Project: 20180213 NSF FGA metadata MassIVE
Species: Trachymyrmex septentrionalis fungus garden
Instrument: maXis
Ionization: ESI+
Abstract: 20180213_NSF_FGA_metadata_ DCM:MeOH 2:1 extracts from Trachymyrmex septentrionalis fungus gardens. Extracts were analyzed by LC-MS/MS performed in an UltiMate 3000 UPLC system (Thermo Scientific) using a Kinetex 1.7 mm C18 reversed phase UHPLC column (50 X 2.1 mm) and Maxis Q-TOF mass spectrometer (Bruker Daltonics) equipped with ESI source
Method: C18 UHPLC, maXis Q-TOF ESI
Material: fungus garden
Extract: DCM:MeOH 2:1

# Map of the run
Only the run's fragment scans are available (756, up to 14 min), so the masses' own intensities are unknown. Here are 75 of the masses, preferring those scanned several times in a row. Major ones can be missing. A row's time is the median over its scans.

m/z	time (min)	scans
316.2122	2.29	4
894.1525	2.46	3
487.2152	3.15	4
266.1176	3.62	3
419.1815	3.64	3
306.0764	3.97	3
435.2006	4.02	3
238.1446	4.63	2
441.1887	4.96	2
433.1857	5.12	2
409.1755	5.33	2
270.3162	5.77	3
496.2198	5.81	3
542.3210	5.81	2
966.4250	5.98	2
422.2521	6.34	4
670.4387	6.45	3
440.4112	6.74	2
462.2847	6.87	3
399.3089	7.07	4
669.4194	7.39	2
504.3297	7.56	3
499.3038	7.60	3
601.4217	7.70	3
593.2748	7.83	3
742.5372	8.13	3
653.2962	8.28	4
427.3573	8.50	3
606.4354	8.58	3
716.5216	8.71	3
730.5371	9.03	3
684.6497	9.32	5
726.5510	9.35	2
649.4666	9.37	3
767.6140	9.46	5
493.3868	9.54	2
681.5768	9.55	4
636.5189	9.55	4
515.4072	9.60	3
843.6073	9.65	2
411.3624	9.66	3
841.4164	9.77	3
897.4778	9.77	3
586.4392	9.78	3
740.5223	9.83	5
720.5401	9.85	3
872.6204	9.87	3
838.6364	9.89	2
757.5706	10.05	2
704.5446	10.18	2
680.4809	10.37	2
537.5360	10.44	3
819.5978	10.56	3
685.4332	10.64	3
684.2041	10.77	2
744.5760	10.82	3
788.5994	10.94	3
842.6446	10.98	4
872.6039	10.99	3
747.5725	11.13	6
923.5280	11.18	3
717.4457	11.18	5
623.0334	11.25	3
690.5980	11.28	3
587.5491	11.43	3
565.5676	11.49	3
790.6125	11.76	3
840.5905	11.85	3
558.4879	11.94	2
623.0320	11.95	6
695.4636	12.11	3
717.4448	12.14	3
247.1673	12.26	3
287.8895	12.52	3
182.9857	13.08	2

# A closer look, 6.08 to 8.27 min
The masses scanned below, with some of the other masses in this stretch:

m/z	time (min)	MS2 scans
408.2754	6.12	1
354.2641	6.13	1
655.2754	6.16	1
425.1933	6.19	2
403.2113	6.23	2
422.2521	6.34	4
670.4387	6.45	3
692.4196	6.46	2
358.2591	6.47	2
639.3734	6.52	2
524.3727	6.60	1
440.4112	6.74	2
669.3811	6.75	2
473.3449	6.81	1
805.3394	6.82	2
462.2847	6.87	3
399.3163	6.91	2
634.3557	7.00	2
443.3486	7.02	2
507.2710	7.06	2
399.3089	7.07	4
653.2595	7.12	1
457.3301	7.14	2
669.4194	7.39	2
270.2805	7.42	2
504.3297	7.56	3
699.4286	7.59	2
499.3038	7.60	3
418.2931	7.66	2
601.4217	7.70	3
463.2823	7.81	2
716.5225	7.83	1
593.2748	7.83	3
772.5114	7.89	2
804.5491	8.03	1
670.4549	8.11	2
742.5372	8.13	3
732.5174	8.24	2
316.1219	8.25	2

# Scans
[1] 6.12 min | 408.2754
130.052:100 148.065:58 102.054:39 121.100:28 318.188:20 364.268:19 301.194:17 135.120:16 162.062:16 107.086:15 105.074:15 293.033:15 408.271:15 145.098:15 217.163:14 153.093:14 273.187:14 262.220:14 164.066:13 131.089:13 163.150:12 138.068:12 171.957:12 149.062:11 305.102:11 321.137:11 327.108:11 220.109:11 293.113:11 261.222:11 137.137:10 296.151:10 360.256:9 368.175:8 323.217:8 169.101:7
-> C23H38NO5+; most likely C23H37NO5 as [M+H]+. No structure assigned. Much of the strong signal is not assigned to this ion.

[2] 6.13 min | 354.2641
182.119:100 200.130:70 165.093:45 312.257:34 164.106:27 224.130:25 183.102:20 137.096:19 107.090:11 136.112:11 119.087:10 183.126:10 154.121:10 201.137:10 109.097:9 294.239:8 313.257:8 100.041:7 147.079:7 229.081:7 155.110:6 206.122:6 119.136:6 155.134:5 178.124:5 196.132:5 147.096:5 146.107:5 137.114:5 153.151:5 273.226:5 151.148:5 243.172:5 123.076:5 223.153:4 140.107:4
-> Ion formula C20H36NO4+; adduct and structure open. A better scan would help confirm this.

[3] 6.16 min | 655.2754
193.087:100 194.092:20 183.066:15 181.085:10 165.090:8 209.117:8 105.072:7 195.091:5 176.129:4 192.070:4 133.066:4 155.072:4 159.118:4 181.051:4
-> Ion formula probably C36H39N4O8+.
Fragment ions: 159.118 C12H15+; 165.090 C10H13O2+; 176.129 C8H18NO3+; 181.085 C10H13O3+; 183.066 C10H7N4+; 193.087 C11H13O3+; 209.117 C12H17O3+

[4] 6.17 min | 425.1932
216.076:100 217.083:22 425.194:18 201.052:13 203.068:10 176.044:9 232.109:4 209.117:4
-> C23H30NaO6+; most likely C23H30O6 as [M+Na]+. No structure assigned.
Fragment ions: 201.052 C10H10NaO3+; 209.117 C12H17O3+; 217.083 C11H14NaO3+; 425.194 C23H30NaO6+ precursor
Structure candidates for C23H30O6 [M+Na]+, most likely first: C=CCc1cc(OC)c(OC(C)Cc2cc(OC)c(OC)c(OC)c2)c(OC)c1: 48%; C=CCc1cc(OC)c(OC(C)C(OCC)c2ccc(O)c(OC)c2)c(OC)c1: 9%; not listed: 43%

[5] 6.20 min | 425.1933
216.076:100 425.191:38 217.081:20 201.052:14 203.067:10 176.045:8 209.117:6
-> C23H30NaO6+; most likely C23H30O6 as [M+Na]+. No structure assigned. Class: Benzene and substituted derivatives.
Fragment ions: 201.052 C10H10NaO3+; 203.067 C10H12NaO3+; 209.117 C12H17O3+; 425.191 C23H30NaO6+ precursor
Structure candidates for C23H30O6 [M+Na]+, most likely first: C=CCc1cc(OC)c(OC(C)Cc2cc(OC)c(OC)c(OC)c2)c(OC)c1: 48%; C=CCc1cc(OC)c(OC(C)C(OCC)c2ccc(O)c(OC)c2)c(OC)c1: 9%; not listed: 43%

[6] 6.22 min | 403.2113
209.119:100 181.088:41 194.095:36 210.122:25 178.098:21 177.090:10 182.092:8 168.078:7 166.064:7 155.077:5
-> Comes out with scan 4, and together they fit one molecule, C23H30O6, as [M+Na]+ there and [M+H]+ here. That would make the ion C23H31O6+.

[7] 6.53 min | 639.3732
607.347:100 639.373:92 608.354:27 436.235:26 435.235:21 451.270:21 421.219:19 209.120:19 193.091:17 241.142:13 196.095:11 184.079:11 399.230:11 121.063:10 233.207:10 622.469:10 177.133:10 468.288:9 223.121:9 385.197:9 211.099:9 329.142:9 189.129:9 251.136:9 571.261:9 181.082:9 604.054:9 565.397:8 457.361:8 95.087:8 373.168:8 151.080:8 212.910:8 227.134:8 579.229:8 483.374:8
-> Mass differences fit CH4O to 607.347. Formula: undetermined. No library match.

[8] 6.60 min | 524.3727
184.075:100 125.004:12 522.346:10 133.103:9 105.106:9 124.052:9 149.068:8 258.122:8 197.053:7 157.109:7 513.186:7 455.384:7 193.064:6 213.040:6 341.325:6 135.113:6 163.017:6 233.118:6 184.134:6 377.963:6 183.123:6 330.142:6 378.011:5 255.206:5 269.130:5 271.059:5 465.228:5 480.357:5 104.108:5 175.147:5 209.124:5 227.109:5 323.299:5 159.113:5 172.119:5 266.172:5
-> Level 3: LPC 18:0 | C26H54NO7P | [M+H]+.
Fragment ions: 104.108 C5H14NO+; 175.147 C13H19+; 184.075 C12H10NO+; 184.134 C10H18NO2+; 233.118 C14H17O3+

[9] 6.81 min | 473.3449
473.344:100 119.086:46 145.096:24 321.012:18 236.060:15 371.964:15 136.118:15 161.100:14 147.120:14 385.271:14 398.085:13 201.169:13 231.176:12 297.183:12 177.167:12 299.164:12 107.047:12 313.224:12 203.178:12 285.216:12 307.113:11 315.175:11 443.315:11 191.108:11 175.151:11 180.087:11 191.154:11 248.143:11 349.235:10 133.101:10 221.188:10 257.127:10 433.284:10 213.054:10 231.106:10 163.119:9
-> Small ions: 133.101 C10H13+, 119.086 C9H11+. Formula: undetermined. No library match.

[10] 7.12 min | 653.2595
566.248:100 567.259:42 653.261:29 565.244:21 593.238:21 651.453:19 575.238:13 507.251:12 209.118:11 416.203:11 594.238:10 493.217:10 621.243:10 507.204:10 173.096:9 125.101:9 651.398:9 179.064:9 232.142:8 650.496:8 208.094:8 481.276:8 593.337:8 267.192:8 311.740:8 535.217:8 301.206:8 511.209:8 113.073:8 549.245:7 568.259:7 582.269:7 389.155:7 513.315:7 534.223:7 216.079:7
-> Mass differences fit C2H4O2 to 593.238, C3H2O3 to 567.259. Formula: undetermined. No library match.

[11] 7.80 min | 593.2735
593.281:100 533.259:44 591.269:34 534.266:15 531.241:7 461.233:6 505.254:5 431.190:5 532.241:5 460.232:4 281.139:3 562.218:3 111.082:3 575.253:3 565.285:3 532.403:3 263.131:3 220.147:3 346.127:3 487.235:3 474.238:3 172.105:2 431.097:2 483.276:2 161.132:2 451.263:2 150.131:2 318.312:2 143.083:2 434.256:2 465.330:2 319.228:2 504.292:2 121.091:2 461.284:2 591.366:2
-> Mass differences fit C5H8O4 to 461.233. Small ions: 161.132 C12H17+. Formula: undetermined. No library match.

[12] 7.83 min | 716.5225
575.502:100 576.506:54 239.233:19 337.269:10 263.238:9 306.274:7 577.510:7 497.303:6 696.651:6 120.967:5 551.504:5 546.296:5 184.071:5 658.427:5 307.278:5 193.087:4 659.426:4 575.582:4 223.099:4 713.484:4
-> Ion formula C39H75NO8P+; adduct and structure open.
Fragment ions: 120.967 C2H2O4P+; 193.087 C11H13O3+; 263.238 C18H31O+; 551.504 C35H67O4+ (loss of C4H8NO4P); 575.502 C37H67O4+ (loss of C2H8NO4P); 576.506 C33H71NO4P+ (loss of C6H4O4)

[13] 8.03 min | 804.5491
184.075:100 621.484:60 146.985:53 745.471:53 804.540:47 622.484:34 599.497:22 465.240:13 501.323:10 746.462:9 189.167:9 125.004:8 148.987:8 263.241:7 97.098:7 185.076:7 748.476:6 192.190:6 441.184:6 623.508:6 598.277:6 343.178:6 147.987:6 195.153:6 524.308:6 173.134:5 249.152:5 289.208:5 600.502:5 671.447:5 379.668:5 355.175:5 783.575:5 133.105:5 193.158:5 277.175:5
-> Ion formula C44H80NNaO8P+; adduct and structure open.
Fragment ions: 146.985 C4H4O4P+; 193.158 C13H21O+; 277.175 C15H26NaO3+; 745.471 C41H71NaO8P+ (loss of C3H9N); 804.540 C44H80NNaO8P+ precursor

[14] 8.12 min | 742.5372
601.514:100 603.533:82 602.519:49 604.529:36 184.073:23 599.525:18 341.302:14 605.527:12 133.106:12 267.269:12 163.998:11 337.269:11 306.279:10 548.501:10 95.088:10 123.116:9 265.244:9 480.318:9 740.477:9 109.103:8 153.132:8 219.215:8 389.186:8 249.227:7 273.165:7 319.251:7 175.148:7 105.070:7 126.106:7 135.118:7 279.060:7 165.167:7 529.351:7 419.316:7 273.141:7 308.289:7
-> Ion formula C41H77NO8P+; adduct and structure open. Class: Glycerophospholipids.
Fragment ions: 105.070 C8H9+; 123.116 C9H15+; 135.118 C10H15+; 175.148 C13H19+; 184.073 C5H15NO4P+; 267.269 C18H35O+; 273.165 C21H21+; 279.060 C10H16O7P+; 306.279 C20H36NO+; 341.302 C21H41O3+; 389.186 C22H30O4P+; 419.316 C26H43O4+; 548.501 C35H66NO3+ (loss of C6H11O5P); 601.514 C39H69O4+ (loss of C2H8NO4P); 603.533 C39H71O4+ (loss of C2H6NO4P); 604.529 C38H70NO4+ (loss of C3H7O4P); 605.527 C35H74O5P+ (loss of C6H3NO3)

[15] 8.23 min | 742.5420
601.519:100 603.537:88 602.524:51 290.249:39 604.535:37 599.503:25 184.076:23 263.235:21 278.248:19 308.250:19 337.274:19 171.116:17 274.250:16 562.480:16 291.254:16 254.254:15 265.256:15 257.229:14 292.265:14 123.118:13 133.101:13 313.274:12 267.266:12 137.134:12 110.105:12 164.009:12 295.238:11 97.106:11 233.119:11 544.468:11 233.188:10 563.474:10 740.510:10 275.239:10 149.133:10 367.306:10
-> Ion formula probably C41H77NO8P+.
Fragment ions: 133.101 C10H13+; 149.133 C11H17+; 171.116 C13H15+; 184.076 C12H10NO+; 233.188 C16H25O+; 263.235 C18H31O+; 267.266 C18H35O+; 278.248 C18H32NO+; 290.249 C19H32NO+; 292.265 C19H34NO+; 295.238 C15H36O3P+; 313.274 C19H37O3+; 337.274 C21H37O3+; 562.480 C35H64NO4+ (loss of C6H13O4P); 599.503 C39H67O4+; 601.519 C39H69O4+ (loss of C2H8NO4P); 602.524 C35H73NO4P+ (loss of C6H4O4); 603.537 C39H71O4+ (loss of C2H6NO4P)

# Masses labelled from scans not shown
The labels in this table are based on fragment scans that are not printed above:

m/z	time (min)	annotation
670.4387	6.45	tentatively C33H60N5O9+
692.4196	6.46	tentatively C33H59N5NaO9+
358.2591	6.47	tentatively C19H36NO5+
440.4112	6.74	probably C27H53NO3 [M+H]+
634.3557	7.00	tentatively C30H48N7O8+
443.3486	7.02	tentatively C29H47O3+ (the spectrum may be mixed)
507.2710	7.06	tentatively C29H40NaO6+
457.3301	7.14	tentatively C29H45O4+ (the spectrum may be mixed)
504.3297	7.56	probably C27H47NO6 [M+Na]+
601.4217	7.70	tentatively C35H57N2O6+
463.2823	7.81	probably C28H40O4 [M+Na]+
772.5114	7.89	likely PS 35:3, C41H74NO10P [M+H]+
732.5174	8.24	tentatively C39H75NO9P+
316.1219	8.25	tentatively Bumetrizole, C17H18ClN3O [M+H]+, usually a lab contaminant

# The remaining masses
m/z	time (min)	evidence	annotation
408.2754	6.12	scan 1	probably C23H37NO5 [M+H]+ (the spectrum may be mixed)
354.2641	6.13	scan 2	probably C20H36NO4+
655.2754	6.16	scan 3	tentatively C36H39N4O8+
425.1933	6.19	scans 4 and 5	probably C23H30O6 [M+Na]+
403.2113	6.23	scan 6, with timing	probably [M+H]+ of the molecule that gives 425.1933 (C23H30O6)
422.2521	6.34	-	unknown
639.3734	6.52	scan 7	unknown
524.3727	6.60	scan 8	LPC 18:0, C26H54NO7P [M+H]+
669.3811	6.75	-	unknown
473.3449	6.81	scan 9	unknown
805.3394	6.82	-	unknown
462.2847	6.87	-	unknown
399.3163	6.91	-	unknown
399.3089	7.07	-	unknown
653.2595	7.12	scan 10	unknown
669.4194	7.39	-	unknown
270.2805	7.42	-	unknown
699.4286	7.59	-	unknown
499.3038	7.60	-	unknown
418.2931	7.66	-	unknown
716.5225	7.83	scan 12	C39H75NO8P+
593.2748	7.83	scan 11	unknown
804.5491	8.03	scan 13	C44H80NNaO8P+
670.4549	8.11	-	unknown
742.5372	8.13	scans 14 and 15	C41H77NO8P+

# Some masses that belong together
- At 6.19 min, 2 masses probably come from one molecule, C23H30O6: 425.1933 [M+Na]+ and 403.2113 [M+H]+.